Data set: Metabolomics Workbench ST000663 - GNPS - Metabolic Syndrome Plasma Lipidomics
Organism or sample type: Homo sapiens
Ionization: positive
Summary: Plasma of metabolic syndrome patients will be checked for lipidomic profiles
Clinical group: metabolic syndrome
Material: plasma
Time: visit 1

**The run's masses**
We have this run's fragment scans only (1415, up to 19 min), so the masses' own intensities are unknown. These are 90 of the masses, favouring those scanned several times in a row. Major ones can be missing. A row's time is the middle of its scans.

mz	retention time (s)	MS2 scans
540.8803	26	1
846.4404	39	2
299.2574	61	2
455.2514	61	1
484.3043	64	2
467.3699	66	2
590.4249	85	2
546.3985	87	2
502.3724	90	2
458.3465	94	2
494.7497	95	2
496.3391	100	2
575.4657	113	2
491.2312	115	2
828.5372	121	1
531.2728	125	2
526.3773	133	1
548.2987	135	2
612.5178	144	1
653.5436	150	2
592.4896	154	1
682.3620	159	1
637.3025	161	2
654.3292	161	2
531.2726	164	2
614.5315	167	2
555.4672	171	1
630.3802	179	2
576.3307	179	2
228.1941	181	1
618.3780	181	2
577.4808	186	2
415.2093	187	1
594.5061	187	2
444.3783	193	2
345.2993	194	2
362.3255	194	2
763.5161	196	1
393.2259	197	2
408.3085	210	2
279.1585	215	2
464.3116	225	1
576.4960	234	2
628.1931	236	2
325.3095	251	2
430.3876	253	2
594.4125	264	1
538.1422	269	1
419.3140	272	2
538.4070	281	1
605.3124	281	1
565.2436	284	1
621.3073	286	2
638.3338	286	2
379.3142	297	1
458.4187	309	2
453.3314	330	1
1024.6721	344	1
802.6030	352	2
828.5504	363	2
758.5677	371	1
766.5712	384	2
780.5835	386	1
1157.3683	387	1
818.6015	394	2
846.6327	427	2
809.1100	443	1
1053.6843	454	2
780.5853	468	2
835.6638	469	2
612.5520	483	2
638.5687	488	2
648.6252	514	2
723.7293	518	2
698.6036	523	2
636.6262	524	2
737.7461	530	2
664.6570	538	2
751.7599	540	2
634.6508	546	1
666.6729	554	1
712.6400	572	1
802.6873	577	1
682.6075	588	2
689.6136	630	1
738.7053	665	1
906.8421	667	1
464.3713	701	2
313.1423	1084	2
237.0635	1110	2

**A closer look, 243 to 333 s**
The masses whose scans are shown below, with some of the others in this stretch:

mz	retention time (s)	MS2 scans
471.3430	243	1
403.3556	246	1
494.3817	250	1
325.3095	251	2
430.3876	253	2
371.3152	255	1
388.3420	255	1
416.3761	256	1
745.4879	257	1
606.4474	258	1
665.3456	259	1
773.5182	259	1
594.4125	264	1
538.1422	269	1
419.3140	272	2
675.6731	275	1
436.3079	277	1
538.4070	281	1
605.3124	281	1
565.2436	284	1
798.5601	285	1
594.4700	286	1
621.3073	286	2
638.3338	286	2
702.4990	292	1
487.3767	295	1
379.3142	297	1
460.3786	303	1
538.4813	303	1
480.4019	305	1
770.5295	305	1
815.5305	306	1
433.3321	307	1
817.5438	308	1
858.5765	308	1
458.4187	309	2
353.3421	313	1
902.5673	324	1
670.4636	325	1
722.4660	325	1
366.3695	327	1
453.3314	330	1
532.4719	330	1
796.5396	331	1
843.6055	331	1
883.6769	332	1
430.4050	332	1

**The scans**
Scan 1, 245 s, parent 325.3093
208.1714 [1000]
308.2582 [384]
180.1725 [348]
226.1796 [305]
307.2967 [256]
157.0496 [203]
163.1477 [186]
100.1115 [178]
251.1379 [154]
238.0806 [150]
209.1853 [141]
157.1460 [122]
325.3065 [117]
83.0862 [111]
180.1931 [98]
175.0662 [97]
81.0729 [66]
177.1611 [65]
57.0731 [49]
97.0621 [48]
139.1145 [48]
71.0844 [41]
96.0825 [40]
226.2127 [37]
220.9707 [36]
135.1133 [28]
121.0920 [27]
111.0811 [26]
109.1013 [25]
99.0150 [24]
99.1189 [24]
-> By mass alone: 100.1115 C6H14N+, 83.0862 C6H11+. No confident formula. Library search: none.

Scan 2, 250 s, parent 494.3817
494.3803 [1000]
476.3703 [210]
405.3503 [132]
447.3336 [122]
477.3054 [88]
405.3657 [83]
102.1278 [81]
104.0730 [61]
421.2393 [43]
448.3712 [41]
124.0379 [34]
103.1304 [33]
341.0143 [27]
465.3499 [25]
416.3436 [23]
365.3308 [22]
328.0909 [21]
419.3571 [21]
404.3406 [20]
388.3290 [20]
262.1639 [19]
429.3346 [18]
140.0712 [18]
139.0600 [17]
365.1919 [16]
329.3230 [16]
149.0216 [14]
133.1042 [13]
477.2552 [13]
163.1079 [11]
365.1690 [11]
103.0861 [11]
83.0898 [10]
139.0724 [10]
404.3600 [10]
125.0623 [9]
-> Best ion formula, uncertain: C29H52NO5+. This scan alone may not settle the call.

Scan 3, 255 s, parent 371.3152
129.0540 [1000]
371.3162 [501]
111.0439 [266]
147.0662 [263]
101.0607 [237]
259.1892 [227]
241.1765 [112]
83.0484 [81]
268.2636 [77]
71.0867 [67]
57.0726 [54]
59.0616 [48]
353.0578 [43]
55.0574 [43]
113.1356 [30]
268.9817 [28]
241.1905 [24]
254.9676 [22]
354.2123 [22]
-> Putatively Di(2-ethylhexyl) adipate (C22H42O4, [M+H]+): CCCCC(CC)COC(=O)CCCCC(=O)OCC(CC)CCCC. Class: Lipids and lipid-like molecules > Fatty Acyls.
Peak assignments:
- 83.0484 C5H7O+
- 101.0607 C5H9O2+
- 111.0439 C6H7O2+
- 129.0540 C6H9O3+
- 147.0662 C6H11O4+
- 259.1892 C14H27O4+
- 371.3162 precursor

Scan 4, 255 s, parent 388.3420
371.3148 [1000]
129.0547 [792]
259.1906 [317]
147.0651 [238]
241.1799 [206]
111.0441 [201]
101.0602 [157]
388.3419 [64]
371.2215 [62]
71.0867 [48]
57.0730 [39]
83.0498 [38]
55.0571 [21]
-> Elutes with scan 3, and the two masses fit one molecule, C22H42O4, as [M+H]+ there and [M+NH4]+ here. [M+NH4]+ of C22H42O4; probably Di(2-ethylhexyl) adipate, CCCCC(CC)COC(=O)CCCCC(=O)OCC(CC)CCCC or a near isomer. Confidence 0.74. Likely class: Fatty Acyls.
Peak assignments:
- 71.0867 C5H11+
- 101.0602 C5H9O2+
- 111.0441 C6H7O2+
- 129.0547 C6H9O3+
- 147.0651 C6H11O4+
- 259.1906 C14H27O4+
- 371.3148 C22H43O4+
- 388.3419 precursor
Chance of each structure for C22H42O4 [M+NH4]+:
- 45% Di(2-ethylhexyl) adipate, CCCCC(CC)COC(=O)CCCCC(=O)OCC(CC)CCCC
- 7% Dioctyl adipate, CCCCCCCCOC(=O)CCCCC(=O)OCCCCCCCC
- 48% none of these

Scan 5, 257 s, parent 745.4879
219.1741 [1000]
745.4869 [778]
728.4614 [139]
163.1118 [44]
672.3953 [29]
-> [M+NH4]+ of C44H61N3O6; best candidate, uncertain: CC(C)(C)c1cc(Cn2c(=O)n(Cc3cc(C(C)(C)C)c(O)c(C(C)(C)C)c3)c(=O)n(Cc3cc(C(C)(C)C)c(O)c(C(C)(C)C)c3)c2=O)ccc1O. Confidence 0.67. Likely class: Benzene and substituted derivatives.
Peak assignments:
- 163.1118 C11H15O+
- 219.1741 C15H23O+
- 728.4614 C44H62N3O6+
- 745.4869 precursor
Chance of each structure for C44H61N3O6 [M+NH4]+:
- 67% CC(C)(C)c1cc(Cn2c(=O)n(Cc3cc(C(C)(C)C)c(O)c(C(C)(C)C)c3)c(=O)n(Cc3cc(C(C)(C)C)c(O)c(C(C)(C)C)c3)c2=O)ccc1O
- 33% none of these

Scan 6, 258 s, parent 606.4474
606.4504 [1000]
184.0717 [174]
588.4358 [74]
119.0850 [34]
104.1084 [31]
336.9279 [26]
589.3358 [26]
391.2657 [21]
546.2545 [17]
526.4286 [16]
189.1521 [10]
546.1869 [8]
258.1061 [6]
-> Lipid LPC 24:1 (C32H64NO7P, [M+H]+); chains and positions are not fixed. Confidence 1.00.
Peak assignments:
- 119.0850 C9H11+
- 588.4358 C32H63NO6P+
- 606.4504 precursor

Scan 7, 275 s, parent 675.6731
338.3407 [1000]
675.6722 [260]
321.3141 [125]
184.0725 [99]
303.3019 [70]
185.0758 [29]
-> Composition C44H87N2O2+; not identified further. Confidence 0.98. Likely class: Fatty Acyls.
Peak assignments:
- 303.3019 C17H39N2O2+
- 321.3141 C22H41O+
- 338.3407 C22H44NO+
- 675.6722 precursor

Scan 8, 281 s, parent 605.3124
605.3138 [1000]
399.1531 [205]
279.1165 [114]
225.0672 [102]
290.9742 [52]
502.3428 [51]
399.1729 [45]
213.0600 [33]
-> Best ion formula, uncertain: C33H51O6P2+.

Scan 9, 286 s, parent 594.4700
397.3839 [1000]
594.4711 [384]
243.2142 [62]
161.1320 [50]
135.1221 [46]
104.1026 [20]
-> [M+NH4]+ of C35H60O6; a weak lead is Daucosterol, CCC(CCC(C)C1CCC2C3CC=C4CC(OC5OC(CO)C(O)C(O)C5O)CCC4(C)C3CCC12C)C(C)C or something close to it. This scan alone may not settle the call. Confidence 0.68.
Peak assignments:
- 161.1320 C12H17+
- 397.3839 C29H49+
- 594.4711 precursor
Chance of each structure for C35H60O6 [M+NH4]+:
- 30% Daucosterol, CCC(CCC(C)C1CCC2C3CC=C4CC(OC5OC(CO)C(O)C(O)C5O)CCC4(C)C3CCC12C)C(C)C
- 70% none of these

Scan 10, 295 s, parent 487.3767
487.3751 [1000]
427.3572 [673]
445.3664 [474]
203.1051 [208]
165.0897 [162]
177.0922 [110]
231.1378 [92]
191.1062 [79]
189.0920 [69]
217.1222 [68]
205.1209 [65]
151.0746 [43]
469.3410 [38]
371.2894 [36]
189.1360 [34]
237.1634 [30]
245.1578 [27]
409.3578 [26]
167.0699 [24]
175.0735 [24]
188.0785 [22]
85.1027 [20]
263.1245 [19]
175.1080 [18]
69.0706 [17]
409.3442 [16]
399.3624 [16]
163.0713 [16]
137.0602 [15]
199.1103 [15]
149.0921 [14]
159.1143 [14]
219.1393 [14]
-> Composition C31H51O4+; not identified further. Confidence 1.00. Likely class: Prenol lipids.
Peak assignments:
- 151.0746 C9H11O2+
- 165.0897 C10H13O2+
- 189.0920 C12H13O2+
- 191.1062 C12H15O2+
- 203.1051 C13H15O2+
- 205.1209 C13H17O2+
- 217.1222 C14H17O2+
- 231.1378 C15H19O2+
- 237.1634 C18H21+
- 427.3572 C29H47O2+
- 445.3664 C29H49O3+
- 487.3751 precursor

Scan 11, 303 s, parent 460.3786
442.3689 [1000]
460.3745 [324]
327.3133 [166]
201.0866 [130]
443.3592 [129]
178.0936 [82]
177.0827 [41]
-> Composition C29H50NO3+; not identified further. Confidence 0.99.
Peak assignments:
- 442.3689 C29H48NO2+
- 460.3745 precursor

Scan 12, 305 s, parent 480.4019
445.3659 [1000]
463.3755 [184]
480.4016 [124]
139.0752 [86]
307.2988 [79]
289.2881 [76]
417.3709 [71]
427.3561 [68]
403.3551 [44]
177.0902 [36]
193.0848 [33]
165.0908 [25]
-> Best ion formula, uncertain: C29H54NO4+. Confidence 0.82.
Peak assignments:
- 139.0752 C8H11O2+
- 289.2881 C21H37+
- 307.2988 C21H39O+
- 403.3551 C27H47O2+
- 417.3709 C28H49O2+
- 427.3561 C29H47O2+
- 445.3659 C29H49O3+
- 463.3755 C29H51O4+
- 480.4016 precursor

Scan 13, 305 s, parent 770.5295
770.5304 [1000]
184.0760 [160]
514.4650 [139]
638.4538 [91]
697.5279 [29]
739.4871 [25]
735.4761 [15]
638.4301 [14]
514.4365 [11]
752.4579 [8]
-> Likely the lipid PC 34:4;O (C42H76NO9P, [M+H]+). Confidence 0.72.
Peak assignments:
- 184.0760 C12H10NO+
- 514.4365 C30H61NO3P+
- 638.4538 C36H65NO6P+
- 739.4871 C41H72O9P+
- 770.5304 precursor

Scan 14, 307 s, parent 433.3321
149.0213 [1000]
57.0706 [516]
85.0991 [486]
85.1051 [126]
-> Composition C27H45O4+; not identified further. This scan alone may not settle the call.

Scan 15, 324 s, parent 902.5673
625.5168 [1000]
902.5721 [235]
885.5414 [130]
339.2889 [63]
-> Ion C47H85NO13P+, likely [M+NH4]+ of C47H81O13P; structure open. Confidence 1.00. Likely class: Glycerophospholipids.
Peak assignments:
- 339.2889 C21H39O3+
- 885.5414 C47H82O13P+
- 902.5721 precursor

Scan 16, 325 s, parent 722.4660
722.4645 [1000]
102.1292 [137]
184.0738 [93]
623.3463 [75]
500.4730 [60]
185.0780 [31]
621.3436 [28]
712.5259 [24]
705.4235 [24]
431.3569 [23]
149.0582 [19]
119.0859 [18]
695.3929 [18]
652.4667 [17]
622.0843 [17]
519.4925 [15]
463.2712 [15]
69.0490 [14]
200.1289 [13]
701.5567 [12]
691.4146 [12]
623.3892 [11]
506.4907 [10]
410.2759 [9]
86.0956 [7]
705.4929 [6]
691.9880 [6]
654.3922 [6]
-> By mass alone: 119.0859 C9H11+, 86.0956 C5H12N+. No confident formula. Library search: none.

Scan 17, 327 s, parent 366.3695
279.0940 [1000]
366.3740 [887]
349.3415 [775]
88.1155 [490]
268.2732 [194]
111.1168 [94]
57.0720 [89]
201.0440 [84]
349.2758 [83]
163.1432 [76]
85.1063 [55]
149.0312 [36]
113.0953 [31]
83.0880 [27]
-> By mass alone: 163.1432 C7H19N2O2+, 111.1168 C8H15+. No confident formula. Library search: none.

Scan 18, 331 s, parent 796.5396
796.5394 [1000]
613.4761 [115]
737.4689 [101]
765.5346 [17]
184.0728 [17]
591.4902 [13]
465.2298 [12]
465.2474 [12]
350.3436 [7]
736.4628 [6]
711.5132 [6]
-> Lipid PC 34:2;O (C42H80NO9P, [M+Na]+); chains and positions are not fixed. Confidence 0.92.
Peak assignments:
- 350.3436 C23H44NO+
- 737.4689 C39H71NaO9P+
- 796.5394 precursor

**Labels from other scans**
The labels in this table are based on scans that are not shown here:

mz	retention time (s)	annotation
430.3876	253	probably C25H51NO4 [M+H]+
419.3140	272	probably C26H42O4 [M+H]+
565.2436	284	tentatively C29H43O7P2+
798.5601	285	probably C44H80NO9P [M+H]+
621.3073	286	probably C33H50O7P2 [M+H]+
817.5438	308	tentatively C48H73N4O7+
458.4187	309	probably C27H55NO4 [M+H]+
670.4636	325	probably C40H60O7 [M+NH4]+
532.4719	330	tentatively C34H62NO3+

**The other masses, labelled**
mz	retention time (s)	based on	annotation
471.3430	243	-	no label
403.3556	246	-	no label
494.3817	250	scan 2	tentatively C29H52NO5+
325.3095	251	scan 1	no label
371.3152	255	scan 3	putatively Di(2-ethylhexyl) adipate, C22H42O4 [M+H]+, usually a lab contaminant
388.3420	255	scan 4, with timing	probably [M+NH4]+ of the molecule that gives 371.3152 (putatively Di(2-ethylhexyl) adipate), usually a lab contaminant
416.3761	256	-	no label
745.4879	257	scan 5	tentatively CC(C)(C)c1cc(Cn2c(=O)n(Cc3cc(C(C)(C)C)c(O)c(C(C)(C)C)c3)c(=O)n(Cc3cc(C(C)(C)C)c(O)c(C(C)(C)C)c3)c2=O)ccc1O, C44H61N3O6 [M+NH4]+, usually a lab contaminant
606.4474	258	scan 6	LPC 24:1, C32H64NO7P [M+H]+
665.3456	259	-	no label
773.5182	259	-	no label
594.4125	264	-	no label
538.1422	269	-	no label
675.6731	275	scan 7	C44H87N2O2+
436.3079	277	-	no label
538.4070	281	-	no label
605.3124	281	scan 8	tentatively C33H51O6P2+
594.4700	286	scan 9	tentatively Daucosterol or an isomer, C35H60O6 [M+NH4]+
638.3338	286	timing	probably [M+NH4]+ of the molecule that gives 621.3073 (C33H50O7P2)
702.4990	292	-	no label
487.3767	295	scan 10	C31H51O4+
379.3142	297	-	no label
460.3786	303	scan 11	C29H50NO3+
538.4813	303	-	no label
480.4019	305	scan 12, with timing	tentatively C29H54NO4+, though it may just be [M+Na]+ of the molecule that gives 458.4187 (C27H55NO4)
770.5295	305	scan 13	likely PC 34:4;O, C42H76NO9P [M+H]+
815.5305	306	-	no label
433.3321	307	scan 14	probably C27H45O4+
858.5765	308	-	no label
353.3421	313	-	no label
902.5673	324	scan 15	probably C47H81O13P [M+NH4]+
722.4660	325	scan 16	no label
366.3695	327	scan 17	no label
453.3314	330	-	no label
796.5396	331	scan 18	PC 34:2;O, C42H80NO9P [M+Na]+
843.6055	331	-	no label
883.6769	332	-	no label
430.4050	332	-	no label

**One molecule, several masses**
- At 255 s, 2 masses probably come from one molecule, putatively Di(2-ethylhexyl) adipate (C22H42O4), usually a lab contaminant: 371.3152 [M+H]+ and 388.3420 [M+NH4]+.
- At 286 s, 2 masses probably come from one molecule, C33H50O7P2: 621.3073 [M+H]+ and 638.3338 [M+NH4]+.